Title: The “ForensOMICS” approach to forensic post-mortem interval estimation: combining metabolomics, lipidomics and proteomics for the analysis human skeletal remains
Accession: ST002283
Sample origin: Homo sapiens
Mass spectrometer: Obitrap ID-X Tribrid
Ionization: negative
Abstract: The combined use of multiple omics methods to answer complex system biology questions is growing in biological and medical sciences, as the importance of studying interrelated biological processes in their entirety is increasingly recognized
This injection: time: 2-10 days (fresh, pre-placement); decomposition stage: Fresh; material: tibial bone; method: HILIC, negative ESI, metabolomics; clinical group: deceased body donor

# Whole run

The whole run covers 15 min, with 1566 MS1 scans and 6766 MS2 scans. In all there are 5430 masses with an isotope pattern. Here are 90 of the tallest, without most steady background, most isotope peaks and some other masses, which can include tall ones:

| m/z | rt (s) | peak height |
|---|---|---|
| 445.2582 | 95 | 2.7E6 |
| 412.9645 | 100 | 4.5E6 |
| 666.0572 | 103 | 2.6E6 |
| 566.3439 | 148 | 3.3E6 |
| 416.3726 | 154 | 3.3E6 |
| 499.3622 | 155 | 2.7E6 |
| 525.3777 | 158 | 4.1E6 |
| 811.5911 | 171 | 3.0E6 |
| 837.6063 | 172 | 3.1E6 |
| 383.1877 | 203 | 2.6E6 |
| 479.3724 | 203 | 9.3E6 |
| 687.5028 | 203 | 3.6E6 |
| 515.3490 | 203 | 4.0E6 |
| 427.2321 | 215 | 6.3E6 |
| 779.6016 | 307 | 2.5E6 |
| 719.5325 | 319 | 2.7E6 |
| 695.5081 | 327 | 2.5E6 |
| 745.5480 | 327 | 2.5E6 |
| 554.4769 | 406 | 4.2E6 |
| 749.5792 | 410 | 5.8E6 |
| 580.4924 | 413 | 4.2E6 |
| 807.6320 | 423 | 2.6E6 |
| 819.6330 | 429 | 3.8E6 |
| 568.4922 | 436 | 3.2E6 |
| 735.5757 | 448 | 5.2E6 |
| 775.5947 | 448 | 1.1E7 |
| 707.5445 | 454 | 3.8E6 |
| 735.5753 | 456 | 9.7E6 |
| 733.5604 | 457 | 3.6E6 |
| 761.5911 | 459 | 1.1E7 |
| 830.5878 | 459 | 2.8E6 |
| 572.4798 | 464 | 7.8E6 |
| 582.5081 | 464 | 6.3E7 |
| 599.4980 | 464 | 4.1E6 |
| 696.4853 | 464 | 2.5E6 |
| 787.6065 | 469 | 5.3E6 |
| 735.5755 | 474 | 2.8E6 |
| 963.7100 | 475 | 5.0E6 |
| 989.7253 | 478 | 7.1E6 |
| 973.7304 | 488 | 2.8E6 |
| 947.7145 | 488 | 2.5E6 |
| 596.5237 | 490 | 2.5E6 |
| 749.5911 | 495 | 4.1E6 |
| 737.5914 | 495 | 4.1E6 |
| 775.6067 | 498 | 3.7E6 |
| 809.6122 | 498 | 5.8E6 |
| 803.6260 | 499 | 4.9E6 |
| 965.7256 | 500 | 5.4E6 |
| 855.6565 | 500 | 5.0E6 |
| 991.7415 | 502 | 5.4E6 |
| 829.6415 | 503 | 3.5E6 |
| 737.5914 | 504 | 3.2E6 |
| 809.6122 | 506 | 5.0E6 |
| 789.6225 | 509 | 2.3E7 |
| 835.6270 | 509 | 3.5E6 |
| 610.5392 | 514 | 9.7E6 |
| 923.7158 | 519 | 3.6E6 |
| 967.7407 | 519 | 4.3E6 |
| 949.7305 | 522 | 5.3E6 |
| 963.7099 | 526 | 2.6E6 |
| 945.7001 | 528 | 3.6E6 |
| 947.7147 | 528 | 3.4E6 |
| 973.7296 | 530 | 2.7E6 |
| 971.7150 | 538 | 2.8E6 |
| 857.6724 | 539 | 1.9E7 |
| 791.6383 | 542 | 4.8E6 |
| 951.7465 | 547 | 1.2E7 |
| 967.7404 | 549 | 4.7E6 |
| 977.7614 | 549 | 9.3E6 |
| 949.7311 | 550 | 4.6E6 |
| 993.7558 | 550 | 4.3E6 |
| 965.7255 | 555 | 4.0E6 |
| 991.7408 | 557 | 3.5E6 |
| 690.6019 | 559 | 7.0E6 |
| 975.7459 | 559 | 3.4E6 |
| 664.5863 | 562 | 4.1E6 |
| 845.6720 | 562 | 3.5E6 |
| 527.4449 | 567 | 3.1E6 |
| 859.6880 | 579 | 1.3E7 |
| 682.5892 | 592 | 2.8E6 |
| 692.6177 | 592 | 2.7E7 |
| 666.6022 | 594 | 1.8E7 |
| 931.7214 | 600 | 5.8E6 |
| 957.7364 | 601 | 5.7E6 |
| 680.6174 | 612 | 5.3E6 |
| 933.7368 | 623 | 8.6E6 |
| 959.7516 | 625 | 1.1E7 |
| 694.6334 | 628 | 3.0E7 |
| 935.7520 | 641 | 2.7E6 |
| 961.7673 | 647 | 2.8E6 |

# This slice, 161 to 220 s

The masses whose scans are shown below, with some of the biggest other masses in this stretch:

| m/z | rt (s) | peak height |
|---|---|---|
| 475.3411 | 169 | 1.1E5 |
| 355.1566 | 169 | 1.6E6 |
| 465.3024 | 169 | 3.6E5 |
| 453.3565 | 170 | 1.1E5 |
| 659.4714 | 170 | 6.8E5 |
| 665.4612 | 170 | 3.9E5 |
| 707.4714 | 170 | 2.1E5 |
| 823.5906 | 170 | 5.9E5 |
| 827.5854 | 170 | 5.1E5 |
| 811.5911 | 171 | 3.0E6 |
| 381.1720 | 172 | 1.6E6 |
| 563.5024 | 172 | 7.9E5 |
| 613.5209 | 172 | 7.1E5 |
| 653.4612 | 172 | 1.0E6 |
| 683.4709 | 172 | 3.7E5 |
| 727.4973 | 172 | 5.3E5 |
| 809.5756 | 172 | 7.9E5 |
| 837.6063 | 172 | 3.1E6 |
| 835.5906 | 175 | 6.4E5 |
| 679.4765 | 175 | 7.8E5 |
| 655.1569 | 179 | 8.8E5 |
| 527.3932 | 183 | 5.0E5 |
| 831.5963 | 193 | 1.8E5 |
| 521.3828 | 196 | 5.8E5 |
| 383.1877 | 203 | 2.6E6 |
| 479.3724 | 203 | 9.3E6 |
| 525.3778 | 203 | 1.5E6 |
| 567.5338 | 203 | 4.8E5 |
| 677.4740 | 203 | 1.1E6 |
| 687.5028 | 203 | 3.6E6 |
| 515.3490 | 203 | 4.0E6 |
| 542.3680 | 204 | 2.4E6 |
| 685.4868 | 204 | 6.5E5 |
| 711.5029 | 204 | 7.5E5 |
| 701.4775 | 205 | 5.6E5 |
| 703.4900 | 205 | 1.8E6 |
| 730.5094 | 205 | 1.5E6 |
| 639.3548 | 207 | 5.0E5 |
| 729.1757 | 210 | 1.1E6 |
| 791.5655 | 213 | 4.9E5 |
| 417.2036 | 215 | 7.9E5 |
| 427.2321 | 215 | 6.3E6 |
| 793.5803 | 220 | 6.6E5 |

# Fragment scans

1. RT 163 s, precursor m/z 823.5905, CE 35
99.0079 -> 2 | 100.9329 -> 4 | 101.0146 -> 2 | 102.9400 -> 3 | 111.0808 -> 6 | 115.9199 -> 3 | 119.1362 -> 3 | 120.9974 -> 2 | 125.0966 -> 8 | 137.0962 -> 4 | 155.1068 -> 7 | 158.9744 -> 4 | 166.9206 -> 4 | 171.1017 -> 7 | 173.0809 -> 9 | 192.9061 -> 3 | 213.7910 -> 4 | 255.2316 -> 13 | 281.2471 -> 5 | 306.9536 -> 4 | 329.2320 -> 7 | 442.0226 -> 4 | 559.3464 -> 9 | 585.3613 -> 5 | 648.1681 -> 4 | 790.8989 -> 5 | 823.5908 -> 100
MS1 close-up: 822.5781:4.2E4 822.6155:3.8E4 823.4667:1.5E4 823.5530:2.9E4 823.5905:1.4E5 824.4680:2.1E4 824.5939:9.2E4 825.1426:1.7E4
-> Ion C47H83O11-, likely [M-H]- of C47H84O11; structure open. This scan alone may not settle the call.
Fragment ions:
- 823.5908 = C47H83O11- precursor
- 585.3613 = C31H53O10-
- 559.3464 = C29H51O10-
- 329.2320 = C18H33O5-
- 281.2471 = C18H33O2-
- 255.2316 = C16H31O2-
- 173.0809 = C8H13O4-
- 171.1017 = C9H15O3-
- 155.1068 = C9H15O2-
- 137.0962 = C9H13O-
- 125.0966 = C8H13O-
- 111.0808 = C7H11O-
- 99.0079 = C4H3O3-

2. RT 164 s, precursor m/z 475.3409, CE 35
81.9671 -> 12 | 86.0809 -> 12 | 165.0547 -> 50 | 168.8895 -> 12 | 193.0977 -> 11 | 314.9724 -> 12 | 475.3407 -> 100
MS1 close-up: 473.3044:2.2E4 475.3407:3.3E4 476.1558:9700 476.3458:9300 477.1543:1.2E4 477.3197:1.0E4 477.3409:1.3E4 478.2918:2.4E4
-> Ion formula probably C29H47O5-. This scan alone may not settle the call.

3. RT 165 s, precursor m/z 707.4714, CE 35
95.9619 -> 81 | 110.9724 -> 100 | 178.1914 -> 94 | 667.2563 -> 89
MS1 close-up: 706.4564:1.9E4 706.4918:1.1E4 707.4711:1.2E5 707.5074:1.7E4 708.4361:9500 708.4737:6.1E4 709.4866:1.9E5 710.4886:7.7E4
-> Ion formula probably C38H66F3O8-. This ion alone may not settle the call. Some main peaks are unassigned, so the spectrum may be mixed.

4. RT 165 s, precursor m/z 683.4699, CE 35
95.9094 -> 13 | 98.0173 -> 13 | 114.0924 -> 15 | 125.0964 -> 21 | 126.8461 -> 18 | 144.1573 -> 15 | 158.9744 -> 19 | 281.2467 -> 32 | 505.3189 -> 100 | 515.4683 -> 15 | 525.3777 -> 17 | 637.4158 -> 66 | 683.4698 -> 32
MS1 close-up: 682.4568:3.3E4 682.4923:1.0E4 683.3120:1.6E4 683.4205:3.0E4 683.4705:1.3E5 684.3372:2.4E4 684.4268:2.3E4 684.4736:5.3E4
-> Ion formula probably C38H67O10-. This ion alone may not settle the call. Some main peaks are unassigned, so the spectrum may be mixed.

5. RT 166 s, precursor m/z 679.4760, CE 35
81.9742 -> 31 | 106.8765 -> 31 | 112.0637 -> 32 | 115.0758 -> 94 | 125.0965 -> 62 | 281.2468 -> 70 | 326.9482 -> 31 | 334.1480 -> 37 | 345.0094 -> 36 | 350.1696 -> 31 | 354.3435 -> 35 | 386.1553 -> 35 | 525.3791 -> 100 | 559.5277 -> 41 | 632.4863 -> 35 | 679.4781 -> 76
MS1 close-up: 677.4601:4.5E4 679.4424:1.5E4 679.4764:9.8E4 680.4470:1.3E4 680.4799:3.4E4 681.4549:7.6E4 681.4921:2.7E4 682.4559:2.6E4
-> Ion formula probably C39H67O9-.
Fragment ions:
- 679.4781 = C39H67O9- precursor
- 525.3791 = C30H53O7-
- 281.2468 = C18H33O2-
- 125.0965 = C8H13O-
- 115.0758 = C6H11O2-

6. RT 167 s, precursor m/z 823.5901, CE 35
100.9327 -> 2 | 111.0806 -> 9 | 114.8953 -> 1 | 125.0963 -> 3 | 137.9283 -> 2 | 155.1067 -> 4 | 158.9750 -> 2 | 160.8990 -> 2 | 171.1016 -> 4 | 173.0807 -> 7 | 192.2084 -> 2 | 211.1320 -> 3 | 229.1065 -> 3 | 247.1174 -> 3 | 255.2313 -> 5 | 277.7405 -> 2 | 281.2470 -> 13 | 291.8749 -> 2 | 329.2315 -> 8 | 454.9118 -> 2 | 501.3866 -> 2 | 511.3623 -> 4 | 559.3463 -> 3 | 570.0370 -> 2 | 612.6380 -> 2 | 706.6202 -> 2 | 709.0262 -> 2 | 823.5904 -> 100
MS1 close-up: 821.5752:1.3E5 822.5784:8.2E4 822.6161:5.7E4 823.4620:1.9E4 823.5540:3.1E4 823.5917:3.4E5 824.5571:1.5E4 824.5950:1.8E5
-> Ion C47H83O11-, likely [M-H]- of C47H84O11; structure open.
Fragment ions:
- 823.5904 = C47H83O11- precursor
- 559.3463 = C29H51O10-
- 511.3623 = C29H51O7-
- 329.2315 = C18H33O5-
- 281.2470 = C18H33O2-
- 255.2313 = C16H31O2-
- 247.1174 = C11H19O6-
- 229.1065 = C11H17O5-
- 211.1320 = C12H19O3-
- 173.0807 = C8H13O4-
- 171.1016 = C9H15O3-
- 155.1067 = C9H15O2-
- 125.0963 = C8H13O-
- 111.0806 = C7H11O-

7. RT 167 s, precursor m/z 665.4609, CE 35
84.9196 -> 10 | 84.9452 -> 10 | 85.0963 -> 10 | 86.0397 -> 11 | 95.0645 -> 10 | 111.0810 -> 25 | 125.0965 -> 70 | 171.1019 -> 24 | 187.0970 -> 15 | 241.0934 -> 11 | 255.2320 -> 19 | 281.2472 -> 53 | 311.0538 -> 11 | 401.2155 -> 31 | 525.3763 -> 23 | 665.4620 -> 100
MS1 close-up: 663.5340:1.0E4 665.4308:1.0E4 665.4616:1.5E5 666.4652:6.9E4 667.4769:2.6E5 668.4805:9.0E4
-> Ion formula probably C38H65O9-.
Fragment ions:
- 665.4620 = C38H65O9- precursor
- 525.3763 = C30H53O7-
- 401.2155 = C20H33O8-
- 281.2472 = C18H33O2-
- 255.2320 = C16H31O2-
- 241.0934 = C8H17O8-
- 187.0970 = C9H15O4-
- 171.1019 = C9H15O3-
- 125.0965 = C8H13O-
- 111.0810 = C7H11O-

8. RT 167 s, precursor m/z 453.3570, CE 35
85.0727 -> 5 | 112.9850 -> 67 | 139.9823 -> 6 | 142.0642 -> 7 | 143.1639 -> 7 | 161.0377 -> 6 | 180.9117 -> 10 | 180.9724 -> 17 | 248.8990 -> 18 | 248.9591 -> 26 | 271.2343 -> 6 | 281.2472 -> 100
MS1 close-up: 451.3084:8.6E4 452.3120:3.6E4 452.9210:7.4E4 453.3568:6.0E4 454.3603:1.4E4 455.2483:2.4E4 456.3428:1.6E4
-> Ion formula probably C27H49O5-. This ion alone may not settle the call. Some main peaks are unassigned, so the spectrum may be mixed. The spectrum may be mixed.

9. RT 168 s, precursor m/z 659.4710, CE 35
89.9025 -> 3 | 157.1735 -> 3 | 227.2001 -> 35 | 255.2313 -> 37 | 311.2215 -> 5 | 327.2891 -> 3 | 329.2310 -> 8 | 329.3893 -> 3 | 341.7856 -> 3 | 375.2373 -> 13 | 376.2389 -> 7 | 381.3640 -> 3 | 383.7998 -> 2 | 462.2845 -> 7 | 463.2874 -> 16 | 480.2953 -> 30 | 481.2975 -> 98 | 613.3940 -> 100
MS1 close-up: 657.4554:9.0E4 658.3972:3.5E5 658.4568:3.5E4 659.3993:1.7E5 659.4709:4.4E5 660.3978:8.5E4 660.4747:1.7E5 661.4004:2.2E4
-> Ion formula probably C36H67O10-.
Fragment ions:
- 481.2975 = C23H45O10-
- 463.2874 = C23H43O9-
- 375.2373 = C19H35O7-
- 329.2310 = C18H33O5-
- 311.2215 = C18H31O4-
- 255.2313 = C16H31O2-
- 227.2001 = C14H27O2-

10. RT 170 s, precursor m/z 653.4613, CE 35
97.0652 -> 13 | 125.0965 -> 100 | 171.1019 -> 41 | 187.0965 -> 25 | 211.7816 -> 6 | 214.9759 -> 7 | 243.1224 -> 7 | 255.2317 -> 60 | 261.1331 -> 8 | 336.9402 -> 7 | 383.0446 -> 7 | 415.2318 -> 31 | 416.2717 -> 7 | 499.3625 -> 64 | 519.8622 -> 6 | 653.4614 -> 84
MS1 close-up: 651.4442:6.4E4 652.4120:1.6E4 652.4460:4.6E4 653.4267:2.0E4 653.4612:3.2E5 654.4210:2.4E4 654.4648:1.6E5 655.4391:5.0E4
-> Ion formula probably C37H65O9-.
Fragment ions:
- 653.4614 = C37H65O9- precursor
- 499.3625 = C28H51O7-
- 415.2318 = C21H35O8-
- 261.1331 = C12H21O6-
- 255.2317 = C16H31O2-
- 243.1224 = C12H19O5-
- 187.0965 = C9H15O4-
- 171.1019 = C9H15O3-
- 125.0965 = C8H13O-
- 97.0652 = C6H9O-

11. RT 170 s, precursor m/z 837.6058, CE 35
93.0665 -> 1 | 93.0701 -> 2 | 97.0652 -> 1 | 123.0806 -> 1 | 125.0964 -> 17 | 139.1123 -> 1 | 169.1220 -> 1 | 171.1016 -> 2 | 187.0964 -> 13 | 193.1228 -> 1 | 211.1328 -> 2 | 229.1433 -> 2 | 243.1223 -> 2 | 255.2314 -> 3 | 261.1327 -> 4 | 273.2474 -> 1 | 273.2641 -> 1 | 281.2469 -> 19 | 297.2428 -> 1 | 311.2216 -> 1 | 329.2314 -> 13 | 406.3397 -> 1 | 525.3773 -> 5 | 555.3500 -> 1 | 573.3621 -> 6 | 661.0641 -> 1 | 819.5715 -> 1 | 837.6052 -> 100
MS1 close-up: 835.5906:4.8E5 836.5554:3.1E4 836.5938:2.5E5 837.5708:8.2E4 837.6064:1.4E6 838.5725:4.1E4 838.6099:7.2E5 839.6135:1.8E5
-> Ion C48H85O11-, likely [M-H]- of C48H86O11; structure open.
Fragment ions:
- 837.6052 = C48H85O11- precursor
- 573.3621 = C30H53O10-
- 555.3500 = C30H51O9-
- 525.3773 = C30H53O7-
- 329.2314 = C18H33O5-
- 311.2216 = C18H31O4-
- 297.2428 = C18H33O3-
- 281.2469 = C18H33O2-
- 261.1327 = C12H21O6-
- 255.2314 = C16H31O2-
- 243.1223 = C12H19O5-
- 229.1433 = C12H21O4-
- 211.1328 = C12H19O3-
- 187.0964 = C9H15O4-
- 171.1016 = C9H15O3-
- 169.1220 = C10H17O2-
- 125.0964 = C8H13O-
- 123.0806 = C8H11O-
- 97.0652 = C6H9O-
- 93.0701 = C7H9-

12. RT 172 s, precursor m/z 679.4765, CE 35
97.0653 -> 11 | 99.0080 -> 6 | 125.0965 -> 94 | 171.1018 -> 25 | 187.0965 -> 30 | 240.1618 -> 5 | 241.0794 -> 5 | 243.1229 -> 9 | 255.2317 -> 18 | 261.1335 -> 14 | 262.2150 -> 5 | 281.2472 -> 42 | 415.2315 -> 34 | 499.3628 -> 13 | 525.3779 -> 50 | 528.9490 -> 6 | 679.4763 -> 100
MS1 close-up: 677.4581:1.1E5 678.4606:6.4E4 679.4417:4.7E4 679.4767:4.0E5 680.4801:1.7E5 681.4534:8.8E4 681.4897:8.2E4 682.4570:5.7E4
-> Ion formula probably C39H67O9-.
Fragment ions:
- 679.4763 = C39H67O9- precursor
- 525.3779 = C30H53O7-
- 499.3628 = C28H51O7-
- 415.2315 = C21H35O8-
- 281.2472 = C18H33O2-
- 261.1335 = C12H21O6-
- 255.2317 = C16H31O2-
- 243.1229 = C12H19O5-
- 187.0965 = C9H15O4-
- 171.1018 = C9H15O3-
- 125.0965 = C8H13O-
- 99.0080 = C4H3O3-
- 97.0653 = C6H9O-

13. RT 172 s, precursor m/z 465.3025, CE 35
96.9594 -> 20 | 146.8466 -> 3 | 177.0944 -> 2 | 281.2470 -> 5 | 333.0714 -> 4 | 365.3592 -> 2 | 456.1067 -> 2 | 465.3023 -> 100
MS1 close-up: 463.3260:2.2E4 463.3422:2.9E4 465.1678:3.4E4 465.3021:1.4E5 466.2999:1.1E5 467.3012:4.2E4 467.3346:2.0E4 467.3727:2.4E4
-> Tentatively cholesterol sulfate, CC(C)CCCC(C)C1CCC2C3CC=C4CC(OS(=O)(=O)O)CCC4(C)C3CCC12C or a related isomer (C27H46O4S, [M-H]-). Likely class: Steroids and steroid derivatives.
Fragment ions:
- 465.3023 = C27H45O4S- precursor
- 281.2470 = C18H33O2-
- 177.0944 = C8H17O2S-
- 96.9594 = HO4S-
Chance of each structure for C27H46O4S [M-H]-:
- 47% cholesterol sulfate, CC(C)CCCC(C)C1CCC2C3CC=C4CC(OS(=O)(=O)O)CCC4(C)C3CCC12C
- 53% not listed

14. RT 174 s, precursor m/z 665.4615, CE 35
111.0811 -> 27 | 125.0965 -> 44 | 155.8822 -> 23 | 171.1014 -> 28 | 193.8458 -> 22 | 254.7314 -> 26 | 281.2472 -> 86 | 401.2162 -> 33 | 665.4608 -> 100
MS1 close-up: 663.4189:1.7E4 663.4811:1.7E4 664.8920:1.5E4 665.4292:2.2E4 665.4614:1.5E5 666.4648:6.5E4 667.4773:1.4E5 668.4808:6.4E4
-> Ion formula probably C38H65O9-.
Fragment ions:
- 665.4608 = C38H65O9- precursor
- 401.2162 = C20H33O8-
- 281.2472 = C18H33O2-
- 171.1014 = C9H15O3-
- 125.0965 = C8H13O-
- 111.0811 = C7H11O-

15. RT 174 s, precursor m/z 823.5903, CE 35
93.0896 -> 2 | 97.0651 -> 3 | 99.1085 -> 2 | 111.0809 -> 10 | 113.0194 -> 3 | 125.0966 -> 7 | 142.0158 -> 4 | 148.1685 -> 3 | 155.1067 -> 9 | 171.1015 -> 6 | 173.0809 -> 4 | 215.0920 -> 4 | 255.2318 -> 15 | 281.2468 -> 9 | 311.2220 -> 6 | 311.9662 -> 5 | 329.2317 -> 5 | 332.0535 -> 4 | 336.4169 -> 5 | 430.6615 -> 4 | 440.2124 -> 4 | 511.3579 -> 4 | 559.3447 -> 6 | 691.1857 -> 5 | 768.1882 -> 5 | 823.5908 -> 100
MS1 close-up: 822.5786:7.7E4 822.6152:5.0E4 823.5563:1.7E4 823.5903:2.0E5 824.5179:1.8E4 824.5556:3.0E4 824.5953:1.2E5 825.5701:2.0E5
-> Ion C47H83O11-, likely [M-H]- of C47H84O11; structure open. This scan alone may not settle the call.
Fragment ions:
- 823.5908 = C47H83O11- precursor
- 559.3447 = C29H51O10-
- 511.3579 = C29H51O7-
- 329.2317 = C18H33O5-
- 311.2220 = C18H31O4-
- 281.2468 = C18H33O2-
- 255.2318 = C16H31O2-
- 215.0920 = C10H15O5-
- 173.0809 = C8H13O4-
- 171.1015 = C9H15O3-
- 155.1067 = C9H15O2-
- 125.0966 = C8H13O-
- 111.0809 = C7H11O-
- 97.0651 = C6H9O-

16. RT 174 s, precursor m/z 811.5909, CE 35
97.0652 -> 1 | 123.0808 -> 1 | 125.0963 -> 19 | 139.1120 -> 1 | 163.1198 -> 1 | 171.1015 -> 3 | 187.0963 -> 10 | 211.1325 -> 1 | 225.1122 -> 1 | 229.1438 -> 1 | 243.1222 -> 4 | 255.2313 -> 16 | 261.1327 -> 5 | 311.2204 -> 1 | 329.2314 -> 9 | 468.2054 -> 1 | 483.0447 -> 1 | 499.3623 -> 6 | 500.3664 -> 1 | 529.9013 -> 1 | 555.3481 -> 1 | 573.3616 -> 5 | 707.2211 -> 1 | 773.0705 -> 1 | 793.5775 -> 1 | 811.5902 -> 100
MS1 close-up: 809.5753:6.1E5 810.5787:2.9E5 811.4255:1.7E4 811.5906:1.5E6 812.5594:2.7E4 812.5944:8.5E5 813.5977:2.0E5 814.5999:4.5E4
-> Ion C46H83O11-, likely [M-H]- of C46H84O11; structure open.
Fragment ions:
- 811.5902 = C46H83O11- precursor
- 573.3616 = C30H53O10-
- 499.3623 = C28H51O7-
- 329.2314 = C18H33O5-
- 311.2204 = C18H31O4-
- 261.1327 = C12H21O6-
- 255.2313 = C16H31O2-
- 243.1222 = C12H19O5-
- 211.1325 = C12H19O3-
- 187.0963 = C9H15O4-
- 171.1015 = C9H15O3-
- 125.0963 = C8H13O-
- 123.0808 = C8H11O-
- 97.0652 = C6H9O-

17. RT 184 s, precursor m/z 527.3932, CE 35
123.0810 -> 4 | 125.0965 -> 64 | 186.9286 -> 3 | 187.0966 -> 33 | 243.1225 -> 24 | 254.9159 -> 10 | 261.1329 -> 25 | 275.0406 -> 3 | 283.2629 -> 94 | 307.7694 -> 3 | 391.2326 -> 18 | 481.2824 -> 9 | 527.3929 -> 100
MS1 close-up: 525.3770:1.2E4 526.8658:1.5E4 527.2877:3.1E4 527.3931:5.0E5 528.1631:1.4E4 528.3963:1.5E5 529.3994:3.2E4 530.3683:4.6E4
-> The ion is C30H55O7-. Likely class: Glycerolipids.
Fragment ions:
- 527.3929 = C30H55O7- precursor
- 283.2629 = C18H35O2-
- 261.1329 = C12H21O6-
- 243.1225 = C12H19O5-
- 187.0966 = C9H15O4-
- 125.0965 = C8H13O-

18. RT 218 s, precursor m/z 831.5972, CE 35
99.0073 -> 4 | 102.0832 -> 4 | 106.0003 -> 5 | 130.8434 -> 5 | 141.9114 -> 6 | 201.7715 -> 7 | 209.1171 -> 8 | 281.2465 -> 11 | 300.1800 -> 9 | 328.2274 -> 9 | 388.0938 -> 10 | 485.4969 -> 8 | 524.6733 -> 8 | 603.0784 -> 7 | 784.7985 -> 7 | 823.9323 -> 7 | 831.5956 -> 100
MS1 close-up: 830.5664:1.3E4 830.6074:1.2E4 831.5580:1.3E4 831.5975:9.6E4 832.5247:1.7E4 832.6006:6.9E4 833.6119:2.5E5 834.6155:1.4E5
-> Ion formula probably C47H84NaO10-. This ion alone may not settle the call.

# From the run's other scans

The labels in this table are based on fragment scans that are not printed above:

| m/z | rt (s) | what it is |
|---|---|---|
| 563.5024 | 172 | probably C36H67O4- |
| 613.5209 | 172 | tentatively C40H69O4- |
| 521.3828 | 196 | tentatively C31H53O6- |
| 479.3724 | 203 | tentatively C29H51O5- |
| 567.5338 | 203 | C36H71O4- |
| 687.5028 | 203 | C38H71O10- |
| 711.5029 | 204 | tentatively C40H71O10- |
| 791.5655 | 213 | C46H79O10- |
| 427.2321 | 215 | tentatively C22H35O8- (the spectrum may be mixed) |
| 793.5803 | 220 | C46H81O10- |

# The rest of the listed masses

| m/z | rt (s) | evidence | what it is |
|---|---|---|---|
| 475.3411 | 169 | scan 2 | tentatively C29H47O5- |
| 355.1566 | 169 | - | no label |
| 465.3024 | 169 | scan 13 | tentatively cholesterol sulfate or an isomer, C27H46O4S [M-H]- |
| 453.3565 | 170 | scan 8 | tentatively C27H49O5- (the spectrum may be mixed) |
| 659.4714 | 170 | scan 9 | tentatively C36H67O10- |
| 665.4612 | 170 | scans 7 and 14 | tentatively C38H65O9- |
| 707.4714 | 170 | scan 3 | tentatively C38H66F3O8- (the spectrum may be mixed) |
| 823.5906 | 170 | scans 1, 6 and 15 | probably C47H84O11 [M-H]- |
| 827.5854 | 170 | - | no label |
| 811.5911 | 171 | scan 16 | probably C46H84O11 [M-H]- |
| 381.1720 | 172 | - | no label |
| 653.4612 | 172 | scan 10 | tentatively C37H65O9- |
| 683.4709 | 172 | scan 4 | tentatively C38H67O10- (the spectrum may be mixed) |
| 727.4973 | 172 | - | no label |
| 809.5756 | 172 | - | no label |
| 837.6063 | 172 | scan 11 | probably C48H86O11 [M-H]- |
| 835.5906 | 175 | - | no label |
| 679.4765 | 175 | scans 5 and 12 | tentatively C39H67O9- |
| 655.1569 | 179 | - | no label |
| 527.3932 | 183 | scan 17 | C30H55O7- |
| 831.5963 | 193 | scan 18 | tentatively C47H84NaO10- |
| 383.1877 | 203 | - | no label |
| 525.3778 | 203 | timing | probably [M+HCOO]- of the molecule that gives 479.3724 (tentatively C29H52O5) |
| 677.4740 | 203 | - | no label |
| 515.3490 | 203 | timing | probably [M+Cl]- of the molecule that gives 479.3724 (tentatively C29H52O5) |
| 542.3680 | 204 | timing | probably [M+NO3]- of the molecule that gives 479.3724 (tentatively C29H52O5) |
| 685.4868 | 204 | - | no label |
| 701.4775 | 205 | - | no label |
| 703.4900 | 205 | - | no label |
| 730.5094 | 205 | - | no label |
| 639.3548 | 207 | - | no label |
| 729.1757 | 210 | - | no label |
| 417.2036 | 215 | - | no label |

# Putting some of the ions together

- At 203 s, 4 masses probably come from one molecule, C29H52O5: 479.3724 [M-H]-, 525.3778 [M+HCOO]-, 515.3490 [M+Cl]- and 542.3680 [M+NO3]-.